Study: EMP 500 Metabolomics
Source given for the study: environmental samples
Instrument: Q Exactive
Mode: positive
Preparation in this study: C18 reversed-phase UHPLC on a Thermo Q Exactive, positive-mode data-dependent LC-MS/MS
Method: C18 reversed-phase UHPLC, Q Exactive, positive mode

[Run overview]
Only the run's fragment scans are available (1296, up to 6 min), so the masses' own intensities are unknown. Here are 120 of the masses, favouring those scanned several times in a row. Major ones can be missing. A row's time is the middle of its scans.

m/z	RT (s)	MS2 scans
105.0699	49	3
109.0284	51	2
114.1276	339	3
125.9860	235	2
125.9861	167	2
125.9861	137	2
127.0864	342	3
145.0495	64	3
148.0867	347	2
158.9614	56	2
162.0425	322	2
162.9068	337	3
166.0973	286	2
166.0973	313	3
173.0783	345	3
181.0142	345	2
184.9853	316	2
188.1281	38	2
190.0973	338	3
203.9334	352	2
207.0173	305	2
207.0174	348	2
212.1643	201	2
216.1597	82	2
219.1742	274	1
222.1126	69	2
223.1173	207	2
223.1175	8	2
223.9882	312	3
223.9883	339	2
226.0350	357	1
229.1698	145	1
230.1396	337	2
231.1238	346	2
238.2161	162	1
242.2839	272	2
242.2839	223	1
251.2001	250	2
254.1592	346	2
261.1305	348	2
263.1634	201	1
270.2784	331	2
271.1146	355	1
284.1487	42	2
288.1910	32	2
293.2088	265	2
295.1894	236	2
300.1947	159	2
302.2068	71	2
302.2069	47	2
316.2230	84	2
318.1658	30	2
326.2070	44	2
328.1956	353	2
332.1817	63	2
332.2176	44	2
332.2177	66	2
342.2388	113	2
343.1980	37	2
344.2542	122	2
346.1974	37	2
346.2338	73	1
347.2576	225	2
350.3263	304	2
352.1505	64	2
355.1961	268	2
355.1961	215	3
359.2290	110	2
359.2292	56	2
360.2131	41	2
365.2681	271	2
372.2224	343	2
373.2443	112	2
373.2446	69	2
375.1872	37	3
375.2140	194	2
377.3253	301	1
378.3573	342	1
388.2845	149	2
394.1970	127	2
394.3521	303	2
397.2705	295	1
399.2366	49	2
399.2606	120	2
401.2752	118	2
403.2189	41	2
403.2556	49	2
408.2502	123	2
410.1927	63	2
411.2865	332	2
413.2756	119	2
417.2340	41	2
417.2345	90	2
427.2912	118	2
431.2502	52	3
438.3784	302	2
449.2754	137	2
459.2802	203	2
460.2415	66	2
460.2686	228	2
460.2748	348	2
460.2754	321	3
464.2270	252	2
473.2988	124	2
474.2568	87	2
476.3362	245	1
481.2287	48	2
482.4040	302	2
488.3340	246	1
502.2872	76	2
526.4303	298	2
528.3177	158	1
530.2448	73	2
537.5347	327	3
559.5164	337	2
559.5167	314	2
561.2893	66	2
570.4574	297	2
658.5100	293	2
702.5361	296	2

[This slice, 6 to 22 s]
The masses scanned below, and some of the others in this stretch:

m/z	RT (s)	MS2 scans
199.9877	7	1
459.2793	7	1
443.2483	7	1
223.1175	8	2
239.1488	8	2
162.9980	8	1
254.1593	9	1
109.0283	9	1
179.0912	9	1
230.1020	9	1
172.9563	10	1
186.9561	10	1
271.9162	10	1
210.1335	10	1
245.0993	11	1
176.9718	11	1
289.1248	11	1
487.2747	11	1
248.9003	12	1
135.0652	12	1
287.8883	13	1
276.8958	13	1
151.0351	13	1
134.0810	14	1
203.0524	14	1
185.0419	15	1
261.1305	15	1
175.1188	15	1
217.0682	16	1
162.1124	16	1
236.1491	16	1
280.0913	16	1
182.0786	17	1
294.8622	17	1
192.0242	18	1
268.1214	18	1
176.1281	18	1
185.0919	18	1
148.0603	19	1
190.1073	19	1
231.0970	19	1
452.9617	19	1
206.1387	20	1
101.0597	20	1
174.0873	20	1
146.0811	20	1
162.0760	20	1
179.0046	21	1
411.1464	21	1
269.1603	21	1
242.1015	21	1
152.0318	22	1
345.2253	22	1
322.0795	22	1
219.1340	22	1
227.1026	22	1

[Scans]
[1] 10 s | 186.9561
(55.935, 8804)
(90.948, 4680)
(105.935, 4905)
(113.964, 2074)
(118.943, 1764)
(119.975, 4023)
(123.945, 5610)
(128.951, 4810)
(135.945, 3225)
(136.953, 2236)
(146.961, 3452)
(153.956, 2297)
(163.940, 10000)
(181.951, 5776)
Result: Reads as inorganic or metal-containing ion. (p = 0.80)

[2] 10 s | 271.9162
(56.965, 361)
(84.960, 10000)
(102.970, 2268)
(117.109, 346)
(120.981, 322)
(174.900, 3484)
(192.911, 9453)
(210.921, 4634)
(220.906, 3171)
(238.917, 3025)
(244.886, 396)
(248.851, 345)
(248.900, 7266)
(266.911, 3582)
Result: Reads as inorganic or metal-containing ion. (p = 0.80)

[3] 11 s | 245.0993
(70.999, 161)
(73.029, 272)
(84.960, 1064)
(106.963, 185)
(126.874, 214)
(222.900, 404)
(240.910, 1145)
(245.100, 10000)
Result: Reads as inorganic or metal-containing ion. (p = 0.80)

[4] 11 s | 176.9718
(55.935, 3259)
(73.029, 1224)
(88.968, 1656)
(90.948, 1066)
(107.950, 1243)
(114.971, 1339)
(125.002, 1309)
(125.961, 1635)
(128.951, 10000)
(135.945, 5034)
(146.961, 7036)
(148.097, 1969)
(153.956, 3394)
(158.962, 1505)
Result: Reads as inorganic or metal-containing ion. (p = 0.80)

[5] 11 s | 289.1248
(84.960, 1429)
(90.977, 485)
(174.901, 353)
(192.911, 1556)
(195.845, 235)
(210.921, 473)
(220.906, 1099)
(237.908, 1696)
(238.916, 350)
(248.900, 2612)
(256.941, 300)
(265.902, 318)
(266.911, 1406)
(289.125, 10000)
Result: Reads as inorganic or metal-containing ion. (p = 0.80)

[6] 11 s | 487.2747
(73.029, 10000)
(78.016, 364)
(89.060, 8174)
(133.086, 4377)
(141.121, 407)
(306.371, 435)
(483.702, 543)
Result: Best ion formula, uncertain: C21H43O12+. (p = 0.54).
Peak formulas, by exact mass: m/z 133.086 C6H13O3+ | m/z 89.060 C4H9O2+ | m/z 73.029 C3H5O2+
Possible structures for C21H42O12 [M+H]+ (probability): O=COCCOCCOCCOCCOCCOCCOCCOCCOCCOCCO (in silico), p=0.14 | other, p=0.86

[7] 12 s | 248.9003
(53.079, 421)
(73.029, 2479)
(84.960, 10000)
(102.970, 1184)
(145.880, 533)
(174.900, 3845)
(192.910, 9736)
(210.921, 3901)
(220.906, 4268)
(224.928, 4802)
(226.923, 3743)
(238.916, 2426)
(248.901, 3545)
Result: Reads as inorganic or metal-containing ion. (p = 0.80)

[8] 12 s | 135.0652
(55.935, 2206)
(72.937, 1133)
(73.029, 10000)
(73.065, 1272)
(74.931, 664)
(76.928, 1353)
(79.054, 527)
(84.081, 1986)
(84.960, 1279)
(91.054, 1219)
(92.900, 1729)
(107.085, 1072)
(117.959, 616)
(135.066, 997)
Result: Fragments with one fitting formula: 84.081 C5H10N+, 73.065 C4H9O+, 73.029 C3H5O2+. No formula scored well. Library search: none.

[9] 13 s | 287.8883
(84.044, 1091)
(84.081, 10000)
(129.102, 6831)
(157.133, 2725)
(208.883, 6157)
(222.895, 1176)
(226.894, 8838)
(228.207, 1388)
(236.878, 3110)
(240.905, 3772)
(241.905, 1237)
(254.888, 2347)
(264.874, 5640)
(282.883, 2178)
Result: Reads as inorganic or metal-containing ion. (p = 0.65)

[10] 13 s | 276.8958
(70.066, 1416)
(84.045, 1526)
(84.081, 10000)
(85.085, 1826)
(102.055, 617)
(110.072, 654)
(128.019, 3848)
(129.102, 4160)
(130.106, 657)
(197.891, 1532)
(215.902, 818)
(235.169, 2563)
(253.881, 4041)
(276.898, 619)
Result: No formula scored well. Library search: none.

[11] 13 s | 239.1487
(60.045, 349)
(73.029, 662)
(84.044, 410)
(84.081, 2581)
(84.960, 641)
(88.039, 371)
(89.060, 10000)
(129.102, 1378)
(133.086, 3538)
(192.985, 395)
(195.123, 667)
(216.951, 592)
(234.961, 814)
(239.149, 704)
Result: Fragments with one fitting formula: 133.086 C6H13O3+, 129.102 C6H13N2O+, 89.060 C4H9O2+, 84.081 C5H10N+. No formula scored well. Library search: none.

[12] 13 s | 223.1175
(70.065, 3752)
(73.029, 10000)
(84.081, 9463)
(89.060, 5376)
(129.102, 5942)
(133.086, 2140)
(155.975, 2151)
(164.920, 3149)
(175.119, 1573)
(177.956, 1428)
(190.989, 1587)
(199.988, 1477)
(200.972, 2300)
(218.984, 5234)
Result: Fragments with one fitting formula: 133.086 C6H13O3+, 129.102 C6H13N2O+, 89.060 C4H9O2+, 84.081 C5H10N+, 73.029 C3H5O2+, 70.065 C4H8N+. No formula scored well. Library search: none.

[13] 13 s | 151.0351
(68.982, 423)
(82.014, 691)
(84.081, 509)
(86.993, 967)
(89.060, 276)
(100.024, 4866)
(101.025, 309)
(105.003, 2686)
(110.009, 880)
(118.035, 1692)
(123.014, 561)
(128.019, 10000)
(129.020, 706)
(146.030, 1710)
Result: Likely magnesium adduct ion: MgC5H7N2O2+. (p = 0.79)

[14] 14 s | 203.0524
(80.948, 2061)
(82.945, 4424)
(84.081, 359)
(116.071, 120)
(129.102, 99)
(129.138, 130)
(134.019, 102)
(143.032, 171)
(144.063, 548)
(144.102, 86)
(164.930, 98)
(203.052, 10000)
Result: Best ion formula, uncertain: C6H12NaO6+. Another ion of the same compound would help confirm this.

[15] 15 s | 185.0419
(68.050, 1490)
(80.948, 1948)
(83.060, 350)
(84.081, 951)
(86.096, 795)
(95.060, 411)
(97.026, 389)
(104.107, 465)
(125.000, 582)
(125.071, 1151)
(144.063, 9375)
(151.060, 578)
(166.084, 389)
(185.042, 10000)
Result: No formula scored well. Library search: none.

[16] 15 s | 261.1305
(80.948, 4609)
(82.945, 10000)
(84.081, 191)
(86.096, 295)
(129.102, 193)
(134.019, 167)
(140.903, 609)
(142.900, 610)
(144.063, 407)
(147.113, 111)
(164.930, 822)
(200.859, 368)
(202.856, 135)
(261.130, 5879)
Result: Reads as inorganic or metal-containing ion. A better scan would help confirm this. (p = 0.78)

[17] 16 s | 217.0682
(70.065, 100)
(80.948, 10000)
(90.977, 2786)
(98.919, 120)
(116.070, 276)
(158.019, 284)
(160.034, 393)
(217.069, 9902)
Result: Reads as inorganic or metal-containing ion. (p = 0.80)

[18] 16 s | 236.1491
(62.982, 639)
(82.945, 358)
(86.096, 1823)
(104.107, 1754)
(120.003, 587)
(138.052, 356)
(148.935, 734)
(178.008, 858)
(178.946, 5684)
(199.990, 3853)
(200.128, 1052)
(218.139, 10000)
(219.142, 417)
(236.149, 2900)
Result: C10H22NO5+; most likely C10H21NO5 as [M+H]+. No structure assigned. (p = 0.78).
Peak formulas, by exact mass: m/z 236.149 C10H22NO5+ precursor | m/z 218.139 C10H20NO4+ (loss of H2O) | m/z 200.128 C10H18NO3+ (loss of 2 H2O) | m/z 104.107 C5H14NO+ (loss of C5H8O4) | m/z 86.096 C5H12N+ (loss of C5H10O5)

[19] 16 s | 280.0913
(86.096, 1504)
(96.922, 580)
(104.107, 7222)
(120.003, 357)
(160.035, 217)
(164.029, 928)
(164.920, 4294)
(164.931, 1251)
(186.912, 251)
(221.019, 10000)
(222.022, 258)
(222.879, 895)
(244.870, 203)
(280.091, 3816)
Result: Likely Glycero-3-phosphocholine, C[N+](C)(C)CCOP(=O)([O-])OCC(O)CO (C8H20NO6P, [M+Na]+). (p = 0.85). Likely class: Glycerophospholipids.
Peak formulas, by exact mass: m/z 280.091 C8H20NNaO6P+ precursor | m/z 221.019 C5H11NaO6P+ (piece *CCOP(=O)([O-])OCC(O)CO) | m/z 104.107 C5H14NO+ choline | m/z 86.096 C5H12N+ (loss of C3H8NaO6P)
Possible structures for C8H20NO6P [M+Na]+ (probability): Glycero-3-phosphocholine, C[N+](C)(C)CCOP(=O)([O-])OCC(O)CO, p=0.85 | beta-glycerylphosphocholine, C[N+](C)(C)CCOP(=O)([O-])OC(CO)CO, p=0.03 | other, p=0.12

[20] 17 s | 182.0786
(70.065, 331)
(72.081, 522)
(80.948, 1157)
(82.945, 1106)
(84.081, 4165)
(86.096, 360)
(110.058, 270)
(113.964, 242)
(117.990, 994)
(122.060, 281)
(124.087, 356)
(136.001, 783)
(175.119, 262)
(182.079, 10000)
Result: Fragments with one fitting formula: 124.087 C6H10N3+, 86.096 C5H12N+, 84.081 C5H10N+, 72.081 C4H10N+, 70.065 C4H8N+. No formula scored well. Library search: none.

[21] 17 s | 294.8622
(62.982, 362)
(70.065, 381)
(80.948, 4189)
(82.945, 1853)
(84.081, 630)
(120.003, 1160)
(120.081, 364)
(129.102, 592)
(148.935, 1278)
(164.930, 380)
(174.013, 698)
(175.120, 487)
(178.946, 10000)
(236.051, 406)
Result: Fragments with one fitting formula: 84.081 C5H10N+. No formula scored well. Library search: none.

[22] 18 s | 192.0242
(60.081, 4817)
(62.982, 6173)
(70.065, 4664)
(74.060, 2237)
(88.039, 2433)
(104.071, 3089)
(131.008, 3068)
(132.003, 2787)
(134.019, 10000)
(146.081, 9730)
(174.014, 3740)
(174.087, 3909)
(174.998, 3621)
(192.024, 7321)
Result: Mass differences fit NH3 to 174.998, H2O to 174.014, C2H4O2 to 132.003, C5H7NO3 to 62.982. No formula scored well. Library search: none.

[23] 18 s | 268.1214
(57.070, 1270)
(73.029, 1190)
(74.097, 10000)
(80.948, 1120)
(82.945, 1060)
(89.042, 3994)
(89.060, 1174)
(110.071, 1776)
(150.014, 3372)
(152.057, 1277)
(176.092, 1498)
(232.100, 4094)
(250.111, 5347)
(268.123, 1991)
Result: Mass differences fit H2O to 250.111, 2 H2O to 232.100. Formula candidates: C10H22NO5S+, score 0.67. Top candidate: [M+H]+ of C10H21NO5S. If C10H22NO5S+: fragments: 250.111 C10H20NO4S+, 232.100 C10H18NO3S+, 176.092 C7H14NO4+, 89.060 C4H9O2+, 89.042 C4H9S+, 74.097 C4H12N+, 73.029 C3H5O2+, 57.070 C4H9+. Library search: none.

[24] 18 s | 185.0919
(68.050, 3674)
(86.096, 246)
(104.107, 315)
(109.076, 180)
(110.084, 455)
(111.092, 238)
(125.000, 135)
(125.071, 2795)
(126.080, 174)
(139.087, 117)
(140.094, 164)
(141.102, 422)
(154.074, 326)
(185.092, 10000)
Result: Composition C8H13N2O3+; not identified further. (p = 0.99).
Peak formulas, by exact mass: m/z 185.092 C8H13N2O3+ precursor | m/z 141.102 C7H13N2O+ (loss of CO2) | m/z 125.071 C6H9N2O+ (loss of C2H4O2) | m/z 111.092 C6H11N2+ (loss of C2H2O3) | m/z 109.076 C6H9N2+ (loss of C2H4O3) | m/z 86.096 C5H12N+ (loss of C3HNO3) | m/z 68.050 C4H6N+ (loss of C4H7NO3)
Possible structures for C8H12N2O3 [M+H]+ (probability): COC(C(=O)[O-])c1cn(C)c[n+]1C, p=0.27 | other, p=0.73

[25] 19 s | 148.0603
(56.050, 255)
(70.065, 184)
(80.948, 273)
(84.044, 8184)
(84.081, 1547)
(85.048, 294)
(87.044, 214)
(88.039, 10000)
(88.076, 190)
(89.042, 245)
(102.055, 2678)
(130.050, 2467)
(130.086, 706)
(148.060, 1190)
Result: Tentatively glutamic acid, NC(CCC(=O)O)C(=O)O (C5H9NO4, [M+H]+). (p = 0.51). Likely class: Carboxylic acids and derivatives.
Peak formulas, by exact mass: m/z 148.060 C5H10NO4+ precursor | m/z 130.050 C5H8NO3+ (loss of H2O) | m/z 102.055 C4H8NO2+ (loss of CH2O2) | m/z 88.039 C3H6NO2+ (loss of C2H4O2) | m/z 84.044 C4H6NO+ (loss of CH2O2 + H2O)
Possible structures for C5H9NO4 [M+H]+ (probability): glutamic acid, NC(CCC(=O)O)C(=O)O, p=0.51 | CC(N)(CC(=O)O)C(=O)O, p=0.08 | 3-Aminopentanedioic acid, NC(CC(=O)O)CC(=O)O, p=0.07 | N-methyl-d-aspartic acid, CNC(CC(=O)O)C(=O)O, p=0.03 | other, p=0.31

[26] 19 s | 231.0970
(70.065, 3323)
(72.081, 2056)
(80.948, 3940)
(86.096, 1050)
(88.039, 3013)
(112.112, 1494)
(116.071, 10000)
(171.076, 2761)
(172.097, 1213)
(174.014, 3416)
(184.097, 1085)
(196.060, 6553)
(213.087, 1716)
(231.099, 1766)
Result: [M+H]+ of C9H14N2O5; a weak lead is Aspartyl-proline, NC(CC(=O)O)C(=O)N1CCCC1C(=O)O or something close to it. (p = 0.63).
Peak formulas, by exact mass: m/z 231.099 C9H15N2O5+ precursor | m/z 213.087 C9H13N2O4+ (loss of H2O) | m/z 196.060 C9H10NO4+ (loss of H2O + NH3) | m/z 172.097 C8H14NO3+ (loss of CHNO2) | m/z 171.076 C7H11N2O3+ (loss of C2H4O2) | m/z 116.071 C5H10NO2+ (loss of C4H5NO3) | m/z 112.112 C7H14N+ (loss of C2HNO5) | m/z 88.039 C3H6NO2+ (loss of C6H9NO3) | m/z 86.096 C5H12N+ (loss of C4H3NO5) | m/z 72.081 C4H10N+ (loss of C5H5NO5) | m/z 70.065 C4H8N+ (loss of C5H7NO5)

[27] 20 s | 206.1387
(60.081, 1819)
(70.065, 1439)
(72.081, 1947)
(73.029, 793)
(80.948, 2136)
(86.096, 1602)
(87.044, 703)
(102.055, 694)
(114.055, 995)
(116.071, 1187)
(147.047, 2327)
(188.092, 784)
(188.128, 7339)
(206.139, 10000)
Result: Best ion formula, uncertain: C9H20NO4+. (p = 0.83).
Peak formulas, by exact mass: m/z 206.139 C9H20NO4+ precursor | m/z 188.128 C9H18NO3+ (loss of H2O) | m/z 116.071 C5H10NO2+ (loss of C4H10O2) | m/z 102.055 C4H8NO2+ (loss of C5H12O2) | m/z 87.044 C4H7O2+ (loss of C5H13NO2) | m/z 86.096 C5H12N+ (loss of C4H8O4) | m/z 73.029 C3H5O2+ (loss of C6H15NO2) | m/z 72.081 C4H10N+ (loss of C5H10O4) | m/z 70.065 C4H8N+ (loss of C5H12O4) | m/z 60.081 C3H10N+ (loss of C6H10O4)
Possible structures for C9H19NO4 [M+H]+ (probability): 2-(hydroxymethyl)-6-propylpiperidine-3,4,5-triol, CCCC1NC(CO)C(O)C(O)C1O, p=0.08 | 2-propylazepane-3,4,5,6-tetrol, CCCC1NCC(O)C(O)C(O)C1O, p=0.07 | Dexpanthenol, CC(C)(CO)C(O)C(=O)NCCCO, p=0.07 | CCCC(O)C1NC(CO)C(O)C1O, p=0.05 | other, p=0.73

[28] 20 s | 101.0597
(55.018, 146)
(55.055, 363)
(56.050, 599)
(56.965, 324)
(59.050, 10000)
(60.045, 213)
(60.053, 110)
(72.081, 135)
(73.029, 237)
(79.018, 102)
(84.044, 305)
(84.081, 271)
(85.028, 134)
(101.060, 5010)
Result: C5H9O2+; most likely C5H8O2 as [M+H]+. No structure assigned. (p = 0.79).
Peak formulas, by exact mass: m/z 101.060 C5H9O2+ precursor | m/z 59.050 C3H7O+ (loss of C2H2O)
Possible structures (probability): Acetylacetone, CC(=O)CC(C)=O as [M+H]+, p=0.37 | 3-hydroxyisovaleric acid, CC(C)(O)CC(=O)O as [M+H-H2O]+, p=0.04 | Isopropenyl acetate, C=C(C)OC(C)=O as [M+H]+, p=0.04 | other, p=0.55

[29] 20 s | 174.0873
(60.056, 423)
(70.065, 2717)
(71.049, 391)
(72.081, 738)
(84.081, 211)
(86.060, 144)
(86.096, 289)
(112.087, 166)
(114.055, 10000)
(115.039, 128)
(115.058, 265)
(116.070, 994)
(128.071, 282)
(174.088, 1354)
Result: Tentatively 2-oxoarginine, N=C(N)NCCCC(=O)C(=O)O (C6H11N3O3, [M+H]+). (p = 0.53).
Peak formulas, by exact mass: m/z 174.088 C6H12N3O3+ precursor | m/z 116.070 C5H10NO2+ (loss of CH2N2O) | m/z 114.055 C5H8NO2+ (loss of CH4N2O) | m/z 72.081 C4H10N+ (loss of C2H2N2O3) | m/z 70.065 C4H8N+ (loss of C2H4N2O3)
Possible structures for C6H11N3O3 [M+H]+ (probability): 2-oxoarginine, N=C(N)NCCCC(=O)C(=O)O, p=0.53 | other, p=0.47

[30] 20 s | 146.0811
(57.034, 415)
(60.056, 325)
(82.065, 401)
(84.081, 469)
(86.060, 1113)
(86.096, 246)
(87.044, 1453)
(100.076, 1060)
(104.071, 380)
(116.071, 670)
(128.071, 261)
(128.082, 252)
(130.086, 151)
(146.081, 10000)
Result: Composition C6H12NO3+; not identified further. A better scan would help confirm this. (p = 0.95).
Peak formulas, by exact mass: m/z 146.081 C6H12NO3+ precursor | m/z 128.071 C6H10NO2+ (loss of H2O) | m/z 116.071 C5H10NO2+ (loss of CH2O) | m/z 104.071 C4H10NO2+ (loss of C2H2O) | m/z 100.076 C5H10NO+ (loss of CH2O2) | m/z 87.044 C4H7O2+ (loss of C2H5NO) | m/z 86.060 C4H8NO+ (loss of C2H4O2) | m/z 84.081 C5H10N+ (loss of CH2O3) | m/z 82.065 C5H8N+ (loss of CH2O2 + H2O) | m/z 57.034 C3H5O+ (loss of C3H7NO2)

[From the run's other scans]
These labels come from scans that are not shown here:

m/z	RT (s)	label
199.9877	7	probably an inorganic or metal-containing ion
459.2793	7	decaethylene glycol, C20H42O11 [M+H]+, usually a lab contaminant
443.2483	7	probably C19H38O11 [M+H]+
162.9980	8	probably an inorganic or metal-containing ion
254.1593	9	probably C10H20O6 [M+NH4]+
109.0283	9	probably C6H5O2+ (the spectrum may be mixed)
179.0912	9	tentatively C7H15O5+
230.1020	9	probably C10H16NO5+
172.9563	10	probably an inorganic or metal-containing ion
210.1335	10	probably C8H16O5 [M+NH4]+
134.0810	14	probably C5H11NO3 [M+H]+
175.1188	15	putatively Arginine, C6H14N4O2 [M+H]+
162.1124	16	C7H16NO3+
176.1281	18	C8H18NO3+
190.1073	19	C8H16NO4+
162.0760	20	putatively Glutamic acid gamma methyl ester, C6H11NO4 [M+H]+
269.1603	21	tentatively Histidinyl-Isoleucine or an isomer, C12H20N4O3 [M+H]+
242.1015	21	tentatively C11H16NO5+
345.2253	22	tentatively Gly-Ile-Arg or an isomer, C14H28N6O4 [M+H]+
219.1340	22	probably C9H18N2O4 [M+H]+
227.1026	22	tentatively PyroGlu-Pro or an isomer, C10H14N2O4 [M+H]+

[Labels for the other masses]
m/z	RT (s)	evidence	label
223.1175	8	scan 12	no label
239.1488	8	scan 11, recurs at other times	no label (perhaps background, or a peak's tail)
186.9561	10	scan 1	probably an inorganic or metal-containing ion
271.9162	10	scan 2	probably an inorganic or metal-containing ion
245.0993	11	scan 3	probably an inorganic or metal-containing ion
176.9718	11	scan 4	probably an inorganic or metal-containing ion
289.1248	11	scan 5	probably an inorganic or metal-containing ion
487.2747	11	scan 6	tentatively C21H43O12+
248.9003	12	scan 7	probably an inorganic or metal-containing ion
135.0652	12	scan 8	no label
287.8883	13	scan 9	probably an inorganic or metal-containing ion
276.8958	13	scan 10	no label
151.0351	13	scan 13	probably a magnesium adduct ion
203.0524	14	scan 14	tentatively C6H12NaO6+
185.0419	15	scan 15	no label
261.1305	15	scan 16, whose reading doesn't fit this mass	no label
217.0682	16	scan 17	probably an inorganic or metal-containing ion
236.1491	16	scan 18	probably C10H21NO5 [M+H]+
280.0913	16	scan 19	likely Glycero-3-phosphocholine, C8H20NO6P [M+Na]+
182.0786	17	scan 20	no label
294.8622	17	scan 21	no label
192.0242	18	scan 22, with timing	probably [M+2Na-H]+ of the molecule that gives 148.0603 (tentatively glutamic acid)
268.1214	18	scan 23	no label
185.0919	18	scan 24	C8H13N2O3+
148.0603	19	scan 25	tentatively glutamic acid, C5H9NO4 [M+H]+
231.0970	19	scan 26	tentatively Aspartyl-proline or an isomer, C9H14N2O5 [M+H]+
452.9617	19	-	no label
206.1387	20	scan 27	tentatively C9H20NO4+
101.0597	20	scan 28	probably C5H8O2 [M+H]+
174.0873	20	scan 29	tentatively 2-oxoarginine, C6H11N3O3 [M+H]+
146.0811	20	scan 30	probably C6H12NO3+
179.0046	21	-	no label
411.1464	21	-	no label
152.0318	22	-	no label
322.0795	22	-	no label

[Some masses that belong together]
- At 19 s, 2 masses probably come from one molecule, tentatively glutamic acid (C5H9NO4): 148.0603 [M+H]+ and 192.0242 [M+2Na-H]+.